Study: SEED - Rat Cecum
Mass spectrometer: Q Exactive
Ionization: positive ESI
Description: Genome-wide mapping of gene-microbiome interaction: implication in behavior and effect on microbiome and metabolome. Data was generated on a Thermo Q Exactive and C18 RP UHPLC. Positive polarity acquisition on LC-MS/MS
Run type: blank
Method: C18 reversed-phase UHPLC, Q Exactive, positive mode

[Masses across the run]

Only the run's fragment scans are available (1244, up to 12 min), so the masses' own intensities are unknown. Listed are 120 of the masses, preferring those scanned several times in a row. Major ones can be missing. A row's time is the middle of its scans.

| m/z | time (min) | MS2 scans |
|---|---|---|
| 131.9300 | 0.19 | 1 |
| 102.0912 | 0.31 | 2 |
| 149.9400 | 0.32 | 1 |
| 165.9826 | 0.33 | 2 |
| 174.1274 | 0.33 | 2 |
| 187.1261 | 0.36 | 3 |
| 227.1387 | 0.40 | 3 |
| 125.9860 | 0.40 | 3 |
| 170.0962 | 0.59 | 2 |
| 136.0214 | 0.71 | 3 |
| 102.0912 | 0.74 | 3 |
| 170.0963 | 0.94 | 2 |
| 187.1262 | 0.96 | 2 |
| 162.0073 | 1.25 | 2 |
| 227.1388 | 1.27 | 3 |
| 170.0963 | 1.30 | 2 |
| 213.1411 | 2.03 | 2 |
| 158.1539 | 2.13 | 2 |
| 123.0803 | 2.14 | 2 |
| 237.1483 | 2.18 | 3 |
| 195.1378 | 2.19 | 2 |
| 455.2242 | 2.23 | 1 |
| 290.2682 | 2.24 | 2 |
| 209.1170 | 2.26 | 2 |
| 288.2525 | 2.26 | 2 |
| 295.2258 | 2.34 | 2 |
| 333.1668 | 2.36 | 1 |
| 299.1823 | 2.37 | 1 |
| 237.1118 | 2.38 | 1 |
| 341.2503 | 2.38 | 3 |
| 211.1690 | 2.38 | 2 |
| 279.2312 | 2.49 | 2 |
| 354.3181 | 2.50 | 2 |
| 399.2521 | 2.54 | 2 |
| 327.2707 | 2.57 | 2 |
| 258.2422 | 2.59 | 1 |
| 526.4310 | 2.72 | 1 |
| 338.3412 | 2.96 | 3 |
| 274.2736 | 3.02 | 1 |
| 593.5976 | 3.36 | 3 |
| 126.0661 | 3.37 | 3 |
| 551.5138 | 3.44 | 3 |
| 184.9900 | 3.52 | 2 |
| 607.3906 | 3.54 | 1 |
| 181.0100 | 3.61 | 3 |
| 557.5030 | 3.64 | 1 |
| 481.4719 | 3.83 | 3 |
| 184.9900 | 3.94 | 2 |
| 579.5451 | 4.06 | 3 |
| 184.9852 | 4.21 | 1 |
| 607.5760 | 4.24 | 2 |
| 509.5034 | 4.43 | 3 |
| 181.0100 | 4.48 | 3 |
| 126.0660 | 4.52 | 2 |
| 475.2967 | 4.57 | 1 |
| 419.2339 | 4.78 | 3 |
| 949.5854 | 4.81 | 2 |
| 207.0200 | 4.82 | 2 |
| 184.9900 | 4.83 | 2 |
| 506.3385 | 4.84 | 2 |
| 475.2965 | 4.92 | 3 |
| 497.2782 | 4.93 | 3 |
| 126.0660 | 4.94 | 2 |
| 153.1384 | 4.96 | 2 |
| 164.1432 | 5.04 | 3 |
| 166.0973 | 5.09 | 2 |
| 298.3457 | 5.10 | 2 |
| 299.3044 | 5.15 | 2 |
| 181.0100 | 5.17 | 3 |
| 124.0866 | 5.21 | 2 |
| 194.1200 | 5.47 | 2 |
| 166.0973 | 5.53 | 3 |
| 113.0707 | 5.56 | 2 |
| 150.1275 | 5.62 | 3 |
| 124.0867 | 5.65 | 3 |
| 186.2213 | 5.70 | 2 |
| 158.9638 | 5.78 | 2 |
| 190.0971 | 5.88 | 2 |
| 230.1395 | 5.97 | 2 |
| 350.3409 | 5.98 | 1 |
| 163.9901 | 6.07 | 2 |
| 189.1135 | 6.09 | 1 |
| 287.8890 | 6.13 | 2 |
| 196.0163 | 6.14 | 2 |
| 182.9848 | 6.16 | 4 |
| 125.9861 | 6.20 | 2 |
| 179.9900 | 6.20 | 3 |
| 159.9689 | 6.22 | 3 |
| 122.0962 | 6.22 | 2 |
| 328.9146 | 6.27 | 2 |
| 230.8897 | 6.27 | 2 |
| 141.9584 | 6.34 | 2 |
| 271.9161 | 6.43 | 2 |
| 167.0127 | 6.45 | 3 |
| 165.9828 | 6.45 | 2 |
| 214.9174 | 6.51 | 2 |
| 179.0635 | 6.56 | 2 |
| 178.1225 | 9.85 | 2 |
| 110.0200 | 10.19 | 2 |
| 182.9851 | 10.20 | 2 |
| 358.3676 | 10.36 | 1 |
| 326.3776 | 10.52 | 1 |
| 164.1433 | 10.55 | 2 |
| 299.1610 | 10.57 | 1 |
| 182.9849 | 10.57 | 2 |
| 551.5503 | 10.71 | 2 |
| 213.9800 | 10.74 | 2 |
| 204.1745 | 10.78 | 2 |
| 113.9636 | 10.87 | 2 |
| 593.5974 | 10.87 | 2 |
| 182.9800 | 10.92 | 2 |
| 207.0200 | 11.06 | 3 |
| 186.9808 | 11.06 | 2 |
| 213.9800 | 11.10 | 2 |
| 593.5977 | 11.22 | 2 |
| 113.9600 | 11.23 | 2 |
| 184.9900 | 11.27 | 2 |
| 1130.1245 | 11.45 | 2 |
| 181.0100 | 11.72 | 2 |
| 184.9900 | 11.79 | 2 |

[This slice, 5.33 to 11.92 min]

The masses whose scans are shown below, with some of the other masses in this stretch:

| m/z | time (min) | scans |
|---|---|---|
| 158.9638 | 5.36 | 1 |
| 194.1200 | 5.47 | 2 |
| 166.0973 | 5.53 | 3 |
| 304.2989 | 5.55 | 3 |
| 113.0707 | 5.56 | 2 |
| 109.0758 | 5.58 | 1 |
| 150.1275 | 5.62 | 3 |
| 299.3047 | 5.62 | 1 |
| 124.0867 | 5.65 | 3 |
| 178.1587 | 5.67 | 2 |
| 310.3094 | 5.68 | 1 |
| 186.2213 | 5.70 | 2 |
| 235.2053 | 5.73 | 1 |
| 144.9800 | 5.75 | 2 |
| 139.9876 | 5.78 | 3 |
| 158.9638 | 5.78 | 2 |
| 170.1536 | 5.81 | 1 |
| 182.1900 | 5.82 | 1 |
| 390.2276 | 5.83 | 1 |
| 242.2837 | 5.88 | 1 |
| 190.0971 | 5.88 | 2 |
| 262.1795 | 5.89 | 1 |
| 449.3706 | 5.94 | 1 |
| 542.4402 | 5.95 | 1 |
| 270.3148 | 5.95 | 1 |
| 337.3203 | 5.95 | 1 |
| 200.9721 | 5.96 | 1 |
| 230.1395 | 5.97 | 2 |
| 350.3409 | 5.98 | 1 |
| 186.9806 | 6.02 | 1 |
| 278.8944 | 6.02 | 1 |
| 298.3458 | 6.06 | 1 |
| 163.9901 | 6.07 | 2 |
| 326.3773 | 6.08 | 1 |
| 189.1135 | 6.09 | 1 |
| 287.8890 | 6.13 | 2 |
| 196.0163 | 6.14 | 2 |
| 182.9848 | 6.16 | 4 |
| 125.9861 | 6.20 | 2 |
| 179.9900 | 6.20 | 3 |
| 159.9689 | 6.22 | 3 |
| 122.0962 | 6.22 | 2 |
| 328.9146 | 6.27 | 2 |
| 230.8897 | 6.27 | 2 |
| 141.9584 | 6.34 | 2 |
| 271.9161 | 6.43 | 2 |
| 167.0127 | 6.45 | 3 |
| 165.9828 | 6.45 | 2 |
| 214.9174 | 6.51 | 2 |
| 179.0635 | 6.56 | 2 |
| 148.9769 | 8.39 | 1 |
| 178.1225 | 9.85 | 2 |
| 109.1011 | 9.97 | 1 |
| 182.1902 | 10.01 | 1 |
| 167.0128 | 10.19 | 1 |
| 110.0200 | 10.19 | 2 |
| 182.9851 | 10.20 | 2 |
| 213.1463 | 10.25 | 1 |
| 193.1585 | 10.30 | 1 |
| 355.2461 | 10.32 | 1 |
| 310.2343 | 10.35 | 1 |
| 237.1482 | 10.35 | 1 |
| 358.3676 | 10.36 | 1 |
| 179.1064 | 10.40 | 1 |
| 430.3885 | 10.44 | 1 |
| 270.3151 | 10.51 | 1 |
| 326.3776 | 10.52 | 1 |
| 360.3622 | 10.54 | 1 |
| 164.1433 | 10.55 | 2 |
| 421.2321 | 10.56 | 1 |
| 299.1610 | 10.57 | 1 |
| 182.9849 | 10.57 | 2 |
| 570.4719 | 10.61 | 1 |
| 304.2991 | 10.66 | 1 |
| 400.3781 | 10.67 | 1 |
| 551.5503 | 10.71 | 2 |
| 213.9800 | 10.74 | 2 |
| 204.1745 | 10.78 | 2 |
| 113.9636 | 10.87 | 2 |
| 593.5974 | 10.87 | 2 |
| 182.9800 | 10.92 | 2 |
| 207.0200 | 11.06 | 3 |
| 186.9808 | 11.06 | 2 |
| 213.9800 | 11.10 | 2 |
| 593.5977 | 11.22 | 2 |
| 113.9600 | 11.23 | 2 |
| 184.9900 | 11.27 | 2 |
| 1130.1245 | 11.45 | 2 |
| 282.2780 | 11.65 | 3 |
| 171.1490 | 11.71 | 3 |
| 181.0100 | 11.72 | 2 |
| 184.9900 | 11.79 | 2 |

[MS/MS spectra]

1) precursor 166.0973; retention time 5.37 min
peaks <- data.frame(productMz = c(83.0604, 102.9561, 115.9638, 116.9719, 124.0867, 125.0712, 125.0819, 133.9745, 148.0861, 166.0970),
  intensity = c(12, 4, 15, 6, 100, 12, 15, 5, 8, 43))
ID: C8H12N3O+; most likely C8H11N3O as [M+H]+. No structure assigned. Likely class: Organonitrogen compounds.
Annotated peaks:
166.0970: C8H12N3O+ precursor
148.0861: C8H10N3+ (H2O lost)
125.0712: C6H9N2O+ (C2H3N lost)
124.0867: C6H10N3+ (C2H2O lost)
83.0604: C4H7N2+ (C4H5NO lost)
Chance of each structure for C8H11N3O [M+H]+:
N-(4,6-dimethylpyrimidin-2-yl)acetamide, CC(=O)Nc1nc(C)cc(C)n1 (5%)
N-(2,5-dimethylpyrimidin-4-yl)acetamide, CC(=O)Nc1nc(C)ncc1C (in silico) (5%)
something else (90%)

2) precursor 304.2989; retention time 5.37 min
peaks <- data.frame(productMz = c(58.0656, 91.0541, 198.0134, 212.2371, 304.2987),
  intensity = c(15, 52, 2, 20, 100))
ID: [M]+ of C21H38N; a weak lead is Benzododecinium, CCCCCCCCCCCC[N+](C)(C)Cc1ccccc1 or something close to it. Likely class: Benzene and substituted derivatives.
Annotated peaks:
304.2987: C21H38N+ precursor
212.2371: C14H30N+ (C7H8 lost)
91.0541: C7H7+
58.0656: C3H8N+

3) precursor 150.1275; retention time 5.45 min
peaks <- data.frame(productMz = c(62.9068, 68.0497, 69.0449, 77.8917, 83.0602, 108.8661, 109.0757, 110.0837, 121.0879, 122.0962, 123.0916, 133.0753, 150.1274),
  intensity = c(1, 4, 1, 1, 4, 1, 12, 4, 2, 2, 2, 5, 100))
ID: The ion is C10H16N+.

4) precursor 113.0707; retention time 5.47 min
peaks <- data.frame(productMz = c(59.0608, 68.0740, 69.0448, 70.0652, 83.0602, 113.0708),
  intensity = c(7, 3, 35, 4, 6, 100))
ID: [M+H]+ of C5H8N2O; best candidate, uncertain: OCCn1ccnc1. Likely class: Azoles.
Annotated peaks:
113.0708: C5H9N2O+ precursor
83.0602: C4H7N2+ (CH2O lost)
70.0652: C4H8N+ (HNCO lost)
69.0448: C3H5N2+ (C2H4O lost)
59.0608: C2H7N2+ (C3H2O lost)
Chance of each structure for C5H8N2O [M+H]+:
OCCn1ccnc1 (57%)
something else (43%)

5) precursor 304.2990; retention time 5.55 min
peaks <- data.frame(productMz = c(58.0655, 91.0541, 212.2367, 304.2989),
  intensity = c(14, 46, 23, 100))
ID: [M]+ of C21H38N; a weak lead is Benzododecinium, CCCCCCCCCCCC[N+](C)(C)Cc1ccccc1 or something close to it. Likely class: Benzene and substituted derivatives.
Annotated peaks:
304.2989: C21H38N+ precursor
212.2367: C14H30N+ (C7H8 lost)
91.0541: C7H7+
58.0655: C3H8N+

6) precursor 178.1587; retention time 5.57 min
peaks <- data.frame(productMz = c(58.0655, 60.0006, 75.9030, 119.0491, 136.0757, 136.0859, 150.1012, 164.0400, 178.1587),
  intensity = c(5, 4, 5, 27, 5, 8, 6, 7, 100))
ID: Ion formula probably C12H20N+. A better scan would help confirm this.

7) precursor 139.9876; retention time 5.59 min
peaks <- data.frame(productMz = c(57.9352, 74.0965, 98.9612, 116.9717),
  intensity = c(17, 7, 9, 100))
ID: Reads as inorganic or metal-containing ion.

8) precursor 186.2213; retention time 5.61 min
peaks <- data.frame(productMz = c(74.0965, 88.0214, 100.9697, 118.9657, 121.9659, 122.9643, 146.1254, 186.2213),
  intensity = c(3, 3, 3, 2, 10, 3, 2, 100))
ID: Ion formula probably C12H28N+.

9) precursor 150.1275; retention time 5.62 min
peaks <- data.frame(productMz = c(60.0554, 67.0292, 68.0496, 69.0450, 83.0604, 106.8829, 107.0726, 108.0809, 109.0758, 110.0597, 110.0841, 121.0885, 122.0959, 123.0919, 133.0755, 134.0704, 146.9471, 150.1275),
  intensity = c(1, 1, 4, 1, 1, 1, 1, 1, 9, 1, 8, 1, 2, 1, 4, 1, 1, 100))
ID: The ion is C10H16N+.

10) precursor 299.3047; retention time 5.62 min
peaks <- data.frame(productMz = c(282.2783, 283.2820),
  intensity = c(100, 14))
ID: The ion is C18H39N2O+.
Annotated peaks:
282.2783: C18H36NO+ (NH3 lost)

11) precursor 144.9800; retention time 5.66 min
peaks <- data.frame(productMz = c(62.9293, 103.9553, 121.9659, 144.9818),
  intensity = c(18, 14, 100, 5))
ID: Reads as inorganic or metal-containing ion. A better scan would help confirm this.

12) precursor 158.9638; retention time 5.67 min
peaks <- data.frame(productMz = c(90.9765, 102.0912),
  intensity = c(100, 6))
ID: Reads as salt cluster ion. A better scan would help confirm this.

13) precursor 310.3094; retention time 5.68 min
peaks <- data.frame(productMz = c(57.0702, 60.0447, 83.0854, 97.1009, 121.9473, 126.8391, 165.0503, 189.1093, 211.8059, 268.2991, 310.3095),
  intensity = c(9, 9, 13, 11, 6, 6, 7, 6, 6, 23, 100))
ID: The ion is C20H40NO+.
Annotated peaks:
310.3095: C20H40NO+ precursor
268.2991: C18H38N+ (C2H2O lost)
97.1009: C7H13+
83.0854: C6H11+
60.0447: C2H6NO+
57.0702: C4H9+
Chance of each structure for C20H39NO [M+H]+:
N-[(Z)-octadec-9-enyl]acetamide, CCCCCCCCC=CCCCCCCCCNC(C)=O (20%)
something else (80%)

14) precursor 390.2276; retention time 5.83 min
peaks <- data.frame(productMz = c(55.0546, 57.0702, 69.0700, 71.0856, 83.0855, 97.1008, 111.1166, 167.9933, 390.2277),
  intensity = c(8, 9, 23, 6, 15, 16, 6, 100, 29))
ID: C23H36NS2+; most likely C23H35NS2 as [M+H]+. No structure assigned. Likely class: Benzothiazoles.
Annotated peaks:
390.2277: C23H36NS2+ precursor
167.9933: C7H6NS2+
111.1166: C8H15+
97.1008: C7H13+
83.0855: C6H11+
71.0856: C5H11+
69.0700: C5H9+
57.0702: C4H9+
55.0546: C4H7+
Chance of each structure for C23H35NS2 [M+H]+:
CCC(C)(C)CCC=C(CSc1nc2ccccc2s1)CC(C)(C)CC (5%)
CCCCCCCCCCCCC=CCCSc1nc2ccccc2s1 (in silico) (5%)
something else (90%)

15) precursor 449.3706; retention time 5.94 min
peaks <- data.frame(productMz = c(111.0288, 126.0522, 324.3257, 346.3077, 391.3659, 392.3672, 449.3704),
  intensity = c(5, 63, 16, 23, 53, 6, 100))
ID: [M+Na]+ of C25H50N2O3; a weak lead is carboxymethyl-dimethyl-[3-(octadecanoylamino)propyl]azanium, CCCCCCCCCCCCCCCCCC(=O)NCCC[N+](C)(C)CC(=O)[O-] or something close to it.
Annotated peaks:
449.3704: C25H50N2NaO3+ precursor
391.3659: C23H48N2NaO+ (C2H2O2 lost)
346.3077: C21H41NNaO+ (C4H9NO2 lost)
324.3257: C21H42NO+ (C4H8NNaO2 lost)
126.0522: C4H9NNaO2+

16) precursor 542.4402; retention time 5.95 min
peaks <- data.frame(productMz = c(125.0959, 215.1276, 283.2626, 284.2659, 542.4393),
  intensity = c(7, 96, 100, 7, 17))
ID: Ion formula probably C31H60NO6+.
Annotated peaks:
542.4393: C31H60NO6+ precursor
283.2626: C18H35O2+
215.1276: C11H19O4+
125.0959: C8H13O+
Chance of each structure for C31H60NO6 [M]+:
CCCCCCCCCCCCCCCC(=O)OCC[N+](C)(C)CCOC(=O)CCCCCCCC(=O)O (in silico) (15%)
something else (85%)

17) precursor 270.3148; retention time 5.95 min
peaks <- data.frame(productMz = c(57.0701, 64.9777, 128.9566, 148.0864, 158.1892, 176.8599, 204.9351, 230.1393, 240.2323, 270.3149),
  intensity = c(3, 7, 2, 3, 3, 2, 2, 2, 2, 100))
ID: Ion formula probably C18H40N+.

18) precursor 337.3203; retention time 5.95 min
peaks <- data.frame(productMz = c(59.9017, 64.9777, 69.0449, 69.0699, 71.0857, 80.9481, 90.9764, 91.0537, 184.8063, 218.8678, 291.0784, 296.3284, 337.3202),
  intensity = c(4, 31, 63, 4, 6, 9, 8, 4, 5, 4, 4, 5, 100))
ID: Low-mass fragments fit 91.0537 C7H7+, 71.0857 C5H11+, 69.0699 C5H9+, 69.0449 C3H5N2+.

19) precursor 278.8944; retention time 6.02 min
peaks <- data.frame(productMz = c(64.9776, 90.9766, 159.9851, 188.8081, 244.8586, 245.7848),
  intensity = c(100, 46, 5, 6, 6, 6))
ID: Reads as inorganic or metal-containing ion.

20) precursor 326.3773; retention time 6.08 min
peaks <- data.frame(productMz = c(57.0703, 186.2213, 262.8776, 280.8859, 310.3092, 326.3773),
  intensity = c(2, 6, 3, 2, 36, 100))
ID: The ion is C22H48N+.

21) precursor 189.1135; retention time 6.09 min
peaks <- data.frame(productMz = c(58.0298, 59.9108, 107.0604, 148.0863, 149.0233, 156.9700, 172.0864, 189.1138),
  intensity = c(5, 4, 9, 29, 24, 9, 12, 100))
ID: The ion is C10H13N4+. A better scan would help confirm this.
Annotated peaks:
189.1138: C10H13N4+ precursor
172.0864: C10H10N3+ (NH3 lost)
148.0863: C8H10N3+ (C2H3N lost)
107.0604: C6H7N2+ (C4H6N2 lost)

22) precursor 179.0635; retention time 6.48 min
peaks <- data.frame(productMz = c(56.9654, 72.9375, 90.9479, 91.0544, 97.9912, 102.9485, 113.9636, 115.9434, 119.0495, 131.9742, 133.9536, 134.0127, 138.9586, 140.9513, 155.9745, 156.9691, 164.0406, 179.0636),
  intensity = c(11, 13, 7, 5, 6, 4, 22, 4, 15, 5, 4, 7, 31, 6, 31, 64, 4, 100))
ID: Reads as inorganic or metal-containing ion.

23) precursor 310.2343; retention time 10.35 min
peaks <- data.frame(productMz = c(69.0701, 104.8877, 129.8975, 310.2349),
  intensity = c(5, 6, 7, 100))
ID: The ion is C16H33NNaO3+. This ion alone may not settle the call.

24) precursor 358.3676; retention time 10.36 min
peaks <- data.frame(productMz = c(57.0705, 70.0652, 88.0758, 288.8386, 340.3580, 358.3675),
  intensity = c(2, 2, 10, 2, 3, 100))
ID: The ion is C22H48NO2+.
Annotated peaks:
358.3675: C22H48NO2+ precursor
340.3580: C22H46NO+ (H2O lost)
88.0758: C4H10NO+
70.0652: C4H8N+
57.0705: C4H9+

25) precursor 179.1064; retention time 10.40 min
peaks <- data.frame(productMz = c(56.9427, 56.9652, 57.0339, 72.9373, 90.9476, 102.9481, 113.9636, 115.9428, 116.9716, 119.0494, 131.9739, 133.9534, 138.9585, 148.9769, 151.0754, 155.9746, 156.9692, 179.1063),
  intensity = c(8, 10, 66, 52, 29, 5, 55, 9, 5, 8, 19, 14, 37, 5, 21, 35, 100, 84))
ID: C11H15O2+; most likely C11H14O2 as [M+H]+. No structure assigned. Much of the strong signal is not assigned to this ion.

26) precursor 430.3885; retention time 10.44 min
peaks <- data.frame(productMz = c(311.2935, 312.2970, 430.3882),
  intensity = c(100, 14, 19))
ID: Ion formula probably C25H52NO4+.
Annotated peaks:
430.3882: C25H52NO4+ precursor
311.2935: C20H39O2+ (C5H13NO2 lost)
Chance of each structure for C25H52NO4 [M]+:
bis(2-hydroxyethyl)-methyl-(2-octadecanoyloxyethyl)azanium, CCCCCCCCCCCCCCCCCC(=O)OCC[N+](C)(CCO)CCO (45%)
something else (55%)

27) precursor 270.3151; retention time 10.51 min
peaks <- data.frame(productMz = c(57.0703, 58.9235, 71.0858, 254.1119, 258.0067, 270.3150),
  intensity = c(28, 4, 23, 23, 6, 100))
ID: The ion is C18H40N+. Likely class: Organonitrogen compounds.
Annotated peaks:
270.3150: C18H40N+ precursor
71.0858: C5H11+ (C13H29N lost)
57.0703: C4H9+

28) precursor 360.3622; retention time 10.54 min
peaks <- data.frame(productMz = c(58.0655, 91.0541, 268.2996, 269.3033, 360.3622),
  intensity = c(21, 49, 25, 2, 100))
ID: The ion is C25H46N+. Likely class: Benzene and substituted derivatives.
Annotated peaks:
360.3622: C25H46N+ precursor
268.2996: C18H38N+ (C7H8 lost)
91.0541: C7H7+
58.0655: C3H8N+

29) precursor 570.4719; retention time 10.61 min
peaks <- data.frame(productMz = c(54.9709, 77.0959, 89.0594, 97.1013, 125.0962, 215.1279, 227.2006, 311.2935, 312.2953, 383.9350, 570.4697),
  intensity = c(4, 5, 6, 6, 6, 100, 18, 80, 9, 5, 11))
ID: The ion is best explained as C33H64NO6+.
Annotated peaks:
570.4697: C33H64NO6+ precursor
311.2935: C20H39O2+
227.2006: C14H27O2+
215.1279: C11H19O4+
125.0962: C8H13O+
97.1013: C7H13+

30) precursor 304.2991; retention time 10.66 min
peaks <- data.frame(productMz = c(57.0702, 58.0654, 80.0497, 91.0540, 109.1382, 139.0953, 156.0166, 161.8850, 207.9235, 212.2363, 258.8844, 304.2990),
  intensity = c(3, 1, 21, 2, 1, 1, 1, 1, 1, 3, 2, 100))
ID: Cetylpyridinium, CCCCCCCCCCCCCCCC[n+]1ccccc1 or a close isomer (C21H38N, [M]+). Likely class: Pyridines and derivatives.
Annotated peaks:
304.2990: C21H38N+ precursor
212.2363: C14H30N+ (C7H8 lost)
91.0540: C7H7+
80.0497: C5H6N+
58.0654: C3H8N+
57.0702: C4H9+

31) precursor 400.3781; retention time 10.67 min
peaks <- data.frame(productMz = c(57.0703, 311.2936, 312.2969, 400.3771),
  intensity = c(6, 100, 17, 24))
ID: The ion is C24H50NO3+.
Annotated peaks:
400.3771: C24H50NO3+ precursor
311.2936: C20H39O2+ (C4H11NO lost)
57.0703: C4H9+
Chance of each structure for C24H50NO3 [M]+:
2-hydroxyethyl-dimethyl-(2-octadecanoyloxyethyl)azanium, CCCCCCCCCCCCCCCCCC(=O)OCC[N+](C)(C)CCO (25%)
something else (75%)

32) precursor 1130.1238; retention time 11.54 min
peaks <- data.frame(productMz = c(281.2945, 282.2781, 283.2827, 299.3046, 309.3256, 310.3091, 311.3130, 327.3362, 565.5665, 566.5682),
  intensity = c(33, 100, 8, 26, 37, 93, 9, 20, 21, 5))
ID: The ion is C72H145N4O4+.
Annotated peaks:
327.3362: C20H43N2O+
309.3256: C20H41N2+
299.3046: C18H39N2O+
282.2781: C18H36NO+
281.2945: C18H37N2+

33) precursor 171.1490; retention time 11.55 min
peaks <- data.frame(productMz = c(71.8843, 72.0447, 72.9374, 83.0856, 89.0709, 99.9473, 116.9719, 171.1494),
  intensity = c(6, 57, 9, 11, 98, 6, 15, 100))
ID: C9H19N2O+; most likely C9H18N2O as [M+H]+. No structure assigned.
Annotated peaks:
171.1494: C9H19N2O+ precursor
89.0709: C3H9N2O+ (C6H10 lost)
83.0856: C6H11+ (C3H8N2O lost)
72.0447: C3H6NO+ (C6H13N lost)
Chance of each structure for C9H18N2O [M+H]+:
3-Cyclohexyl-1,1-dimethylurea, CN(C)C(=O)NC1CCCCC1 (29%)
something else (71%)

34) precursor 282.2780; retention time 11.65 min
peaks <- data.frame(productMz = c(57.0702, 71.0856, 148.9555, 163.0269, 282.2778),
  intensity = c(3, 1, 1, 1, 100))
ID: The ion is C18H36NO+. May be an in-source fragment.
Annotated peaks:
282.2778: C18H36NO+ precursor
71.0856: C5H11+
57.0702: C4H9+

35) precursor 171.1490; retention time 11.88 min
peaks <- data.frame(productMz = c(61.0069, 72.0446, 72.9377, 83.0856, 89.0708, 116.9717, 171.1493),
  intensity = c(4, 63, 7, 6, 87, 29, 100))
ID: C9H19N2O+; most likely C9H18N2O as [M+H]+. No structure assigned.
Annotated peaks:
171.1493: C9H19N2O+ precursor
89.0708: C3H9N2O+ (C6H10 lost)
83.0856: C6H11+ (C3H8N2O lost)
72.0446: C3H6NO+ (C6H13N lost)
Chance of each structure for C9H18N2O [M+H]+:
3-Cyclohexyl-1,1-dimethylurea, CN(C)C(=O)NC1CCCCC1 (29%)
something else (71%)

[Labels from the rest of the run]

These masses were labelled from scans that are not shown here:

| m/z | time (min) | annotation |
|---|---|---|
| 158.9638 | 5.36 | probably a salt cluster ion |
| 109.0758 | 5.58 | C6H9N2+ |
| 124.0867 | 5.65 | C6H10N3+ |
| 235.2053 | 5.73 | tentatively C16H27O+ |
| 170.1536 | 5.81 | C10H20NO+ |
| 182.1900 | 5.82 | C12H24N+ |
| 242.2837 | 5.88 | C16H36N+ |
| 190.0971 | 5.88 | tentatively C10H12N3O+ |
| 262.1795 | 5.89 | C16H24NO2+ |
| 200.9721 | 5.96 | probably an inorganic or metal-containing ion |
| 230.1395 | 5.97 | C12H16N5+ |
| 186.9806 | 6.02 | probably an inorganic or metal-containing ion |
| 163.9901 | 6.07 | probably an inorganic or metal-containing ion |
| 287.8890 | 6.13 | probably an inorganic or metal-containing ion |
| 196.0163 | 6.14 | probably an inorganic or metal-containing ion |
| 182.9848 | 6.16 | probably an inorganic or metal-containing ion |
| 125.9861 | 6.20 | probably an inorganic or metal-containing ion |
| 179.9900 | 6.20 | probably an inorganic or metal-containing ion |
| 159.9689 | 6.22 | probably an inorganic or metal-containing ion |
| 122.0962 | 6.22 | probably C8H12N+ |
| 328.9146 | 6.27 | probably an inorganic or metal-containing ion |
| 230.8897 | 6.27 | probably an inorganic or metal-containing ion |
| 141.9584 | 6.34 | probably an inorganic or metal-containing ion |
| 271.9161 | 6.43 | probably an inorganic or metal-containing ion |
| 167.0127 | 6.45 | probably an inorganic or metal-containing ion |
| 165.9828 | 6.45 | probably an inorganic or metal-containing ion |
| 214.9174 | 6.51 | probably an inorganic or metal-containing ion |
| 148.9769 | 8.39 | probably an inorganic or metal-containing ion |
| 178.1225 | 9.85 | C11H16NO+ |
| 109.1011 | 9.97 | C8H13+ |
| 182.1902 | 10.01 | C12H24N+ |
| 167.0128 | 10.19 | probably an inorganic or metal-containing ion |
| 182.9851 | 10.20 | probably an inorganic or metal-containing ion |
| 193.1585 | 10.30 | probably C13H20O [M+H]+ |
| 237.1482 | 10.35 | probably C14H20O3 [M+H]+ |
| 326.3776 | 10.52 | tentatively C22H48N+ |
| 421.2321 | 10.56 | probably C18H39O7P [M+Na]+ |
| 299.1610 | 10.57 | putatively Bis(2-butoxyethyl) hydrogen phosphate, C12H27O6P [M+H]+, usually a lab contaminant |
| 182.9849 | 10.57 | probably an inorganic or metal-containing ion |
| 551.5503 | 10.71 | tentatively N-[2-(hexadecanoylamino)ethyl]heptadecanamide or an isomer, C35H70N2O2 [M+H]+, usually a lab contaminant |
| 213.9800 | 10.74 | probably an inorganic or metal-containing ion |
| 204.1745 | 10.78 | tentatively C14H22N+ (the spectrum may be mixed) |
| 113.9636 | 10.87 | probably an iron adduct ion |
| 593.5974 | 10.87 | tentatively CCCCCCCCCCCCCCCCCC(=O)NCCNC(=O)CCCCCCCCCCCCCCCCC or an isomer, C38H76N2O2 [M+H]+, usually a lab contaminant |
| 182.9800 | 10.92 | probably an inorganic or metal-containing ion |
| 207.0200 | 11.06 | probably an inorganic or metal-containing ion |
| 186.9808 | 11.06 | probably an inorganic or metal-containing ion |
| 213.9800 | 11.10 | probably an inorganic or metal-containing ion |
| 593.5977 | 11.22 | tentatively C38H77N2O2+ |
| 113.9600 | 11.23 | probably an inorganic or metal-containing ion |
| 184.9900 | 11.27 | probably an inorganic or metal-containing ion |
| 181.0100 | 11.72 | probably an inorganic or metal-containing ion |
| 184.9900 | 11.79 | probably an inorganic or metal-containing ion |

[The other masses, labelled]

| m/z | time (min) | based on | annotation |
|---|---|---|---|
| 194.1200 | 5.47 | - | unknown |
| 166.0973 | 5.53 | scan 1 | probably C8H11N3O [M+H]+ |
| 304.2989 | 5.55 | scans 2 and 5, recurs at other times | tentatively Benzododecinium or an isomer, C21H38N [M]+, usually a lab contaminant (perhaps background, or a peak's tail) |
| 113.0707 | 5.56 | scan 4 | tentatively OCCn1ccnc1, C5H8N2O [M+H]+ |
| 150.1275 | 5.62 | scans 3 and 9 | probably C10H16N+ |
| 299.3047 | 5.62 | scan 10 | C18H39N2O+ |
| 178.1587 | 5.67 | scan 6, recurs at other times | tentatively C12H20N+ (perhaps background, or a peak's tail) |
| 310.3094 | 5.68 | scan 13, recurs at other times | C20H40NO+ (perhaps background, or a peak's tail) |
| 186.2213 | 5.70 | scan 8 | tentatively C12H28N+ |
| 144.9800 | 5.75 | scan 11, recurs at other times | probably an inorganic or metal-containing ion (perhaps background, or a peak's tail) |
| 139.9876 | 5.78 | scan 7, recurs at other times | probably an inorganic or metal-containing ion (perhaps background, or a peak's tail) |
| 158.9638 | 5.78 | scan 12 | probably a salt cluster ion |
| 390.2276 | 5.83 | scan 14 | probably C23H35NS2 [M+H]+ |
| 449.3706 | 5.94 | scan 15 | tentatively carboxymethyl-dimethyl-[3-(octadecanoylamino)propyl]azanium or an isomer, C25H50N2O3 [M+Na]+, usually a lab contaminant |
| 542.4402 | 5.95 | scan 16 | tentatively C31H60NO6+ |
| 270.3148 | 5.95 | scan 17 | tentatively C18H40N+ |
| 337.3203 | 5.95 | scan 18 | unknown |
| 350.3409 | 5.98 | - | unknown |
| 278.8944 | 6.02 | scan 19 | probably an inorganic or metal-containing ion |
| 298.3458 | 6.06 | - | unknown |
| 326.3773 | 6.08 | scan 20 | probably C22H48N+ |
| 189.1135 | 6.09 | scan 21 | probably C10H13N4+ |
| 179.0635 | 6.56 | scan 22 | probably an inorganic or metal-containing ion |
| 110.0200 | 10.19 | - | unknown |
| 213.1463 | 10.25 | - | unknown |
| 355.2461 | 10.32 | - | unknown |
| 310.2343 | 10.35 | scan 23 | probably C16H33NNaO3+ |
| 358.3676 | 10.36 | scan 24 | C22H48NO2+ |
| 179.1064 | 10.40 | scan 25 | probably C11H14O2 [M+H]+ (the spectrum may be mixed) |
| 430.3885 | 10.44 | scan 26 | tentatively C25H52NO4+ |
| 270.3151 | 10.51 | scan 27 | C18H40N+ |
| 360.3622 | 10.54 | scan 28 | C25H46N+ |
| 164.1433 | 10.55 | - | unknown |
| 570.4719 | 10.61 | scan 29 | C33H64NO6+ |
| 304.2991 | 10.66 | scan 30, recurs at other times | Cetylpyridinium or an isomer, C21H38N [M]+, usually a lab contaminant (perhaps background, or a peak's tail) |
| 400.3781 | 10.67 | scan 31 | C24H50NO3+ |
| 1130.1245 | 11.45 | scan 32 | C72H145N4O4+ |
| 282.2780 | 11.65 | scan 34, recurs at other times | C18H36NO+ (perhaps background, or a peak's tail) |
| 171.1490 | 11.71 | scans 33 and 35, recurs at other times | probably C9H18N2O [M+H]+ (perhaps background, or a peak's tail) |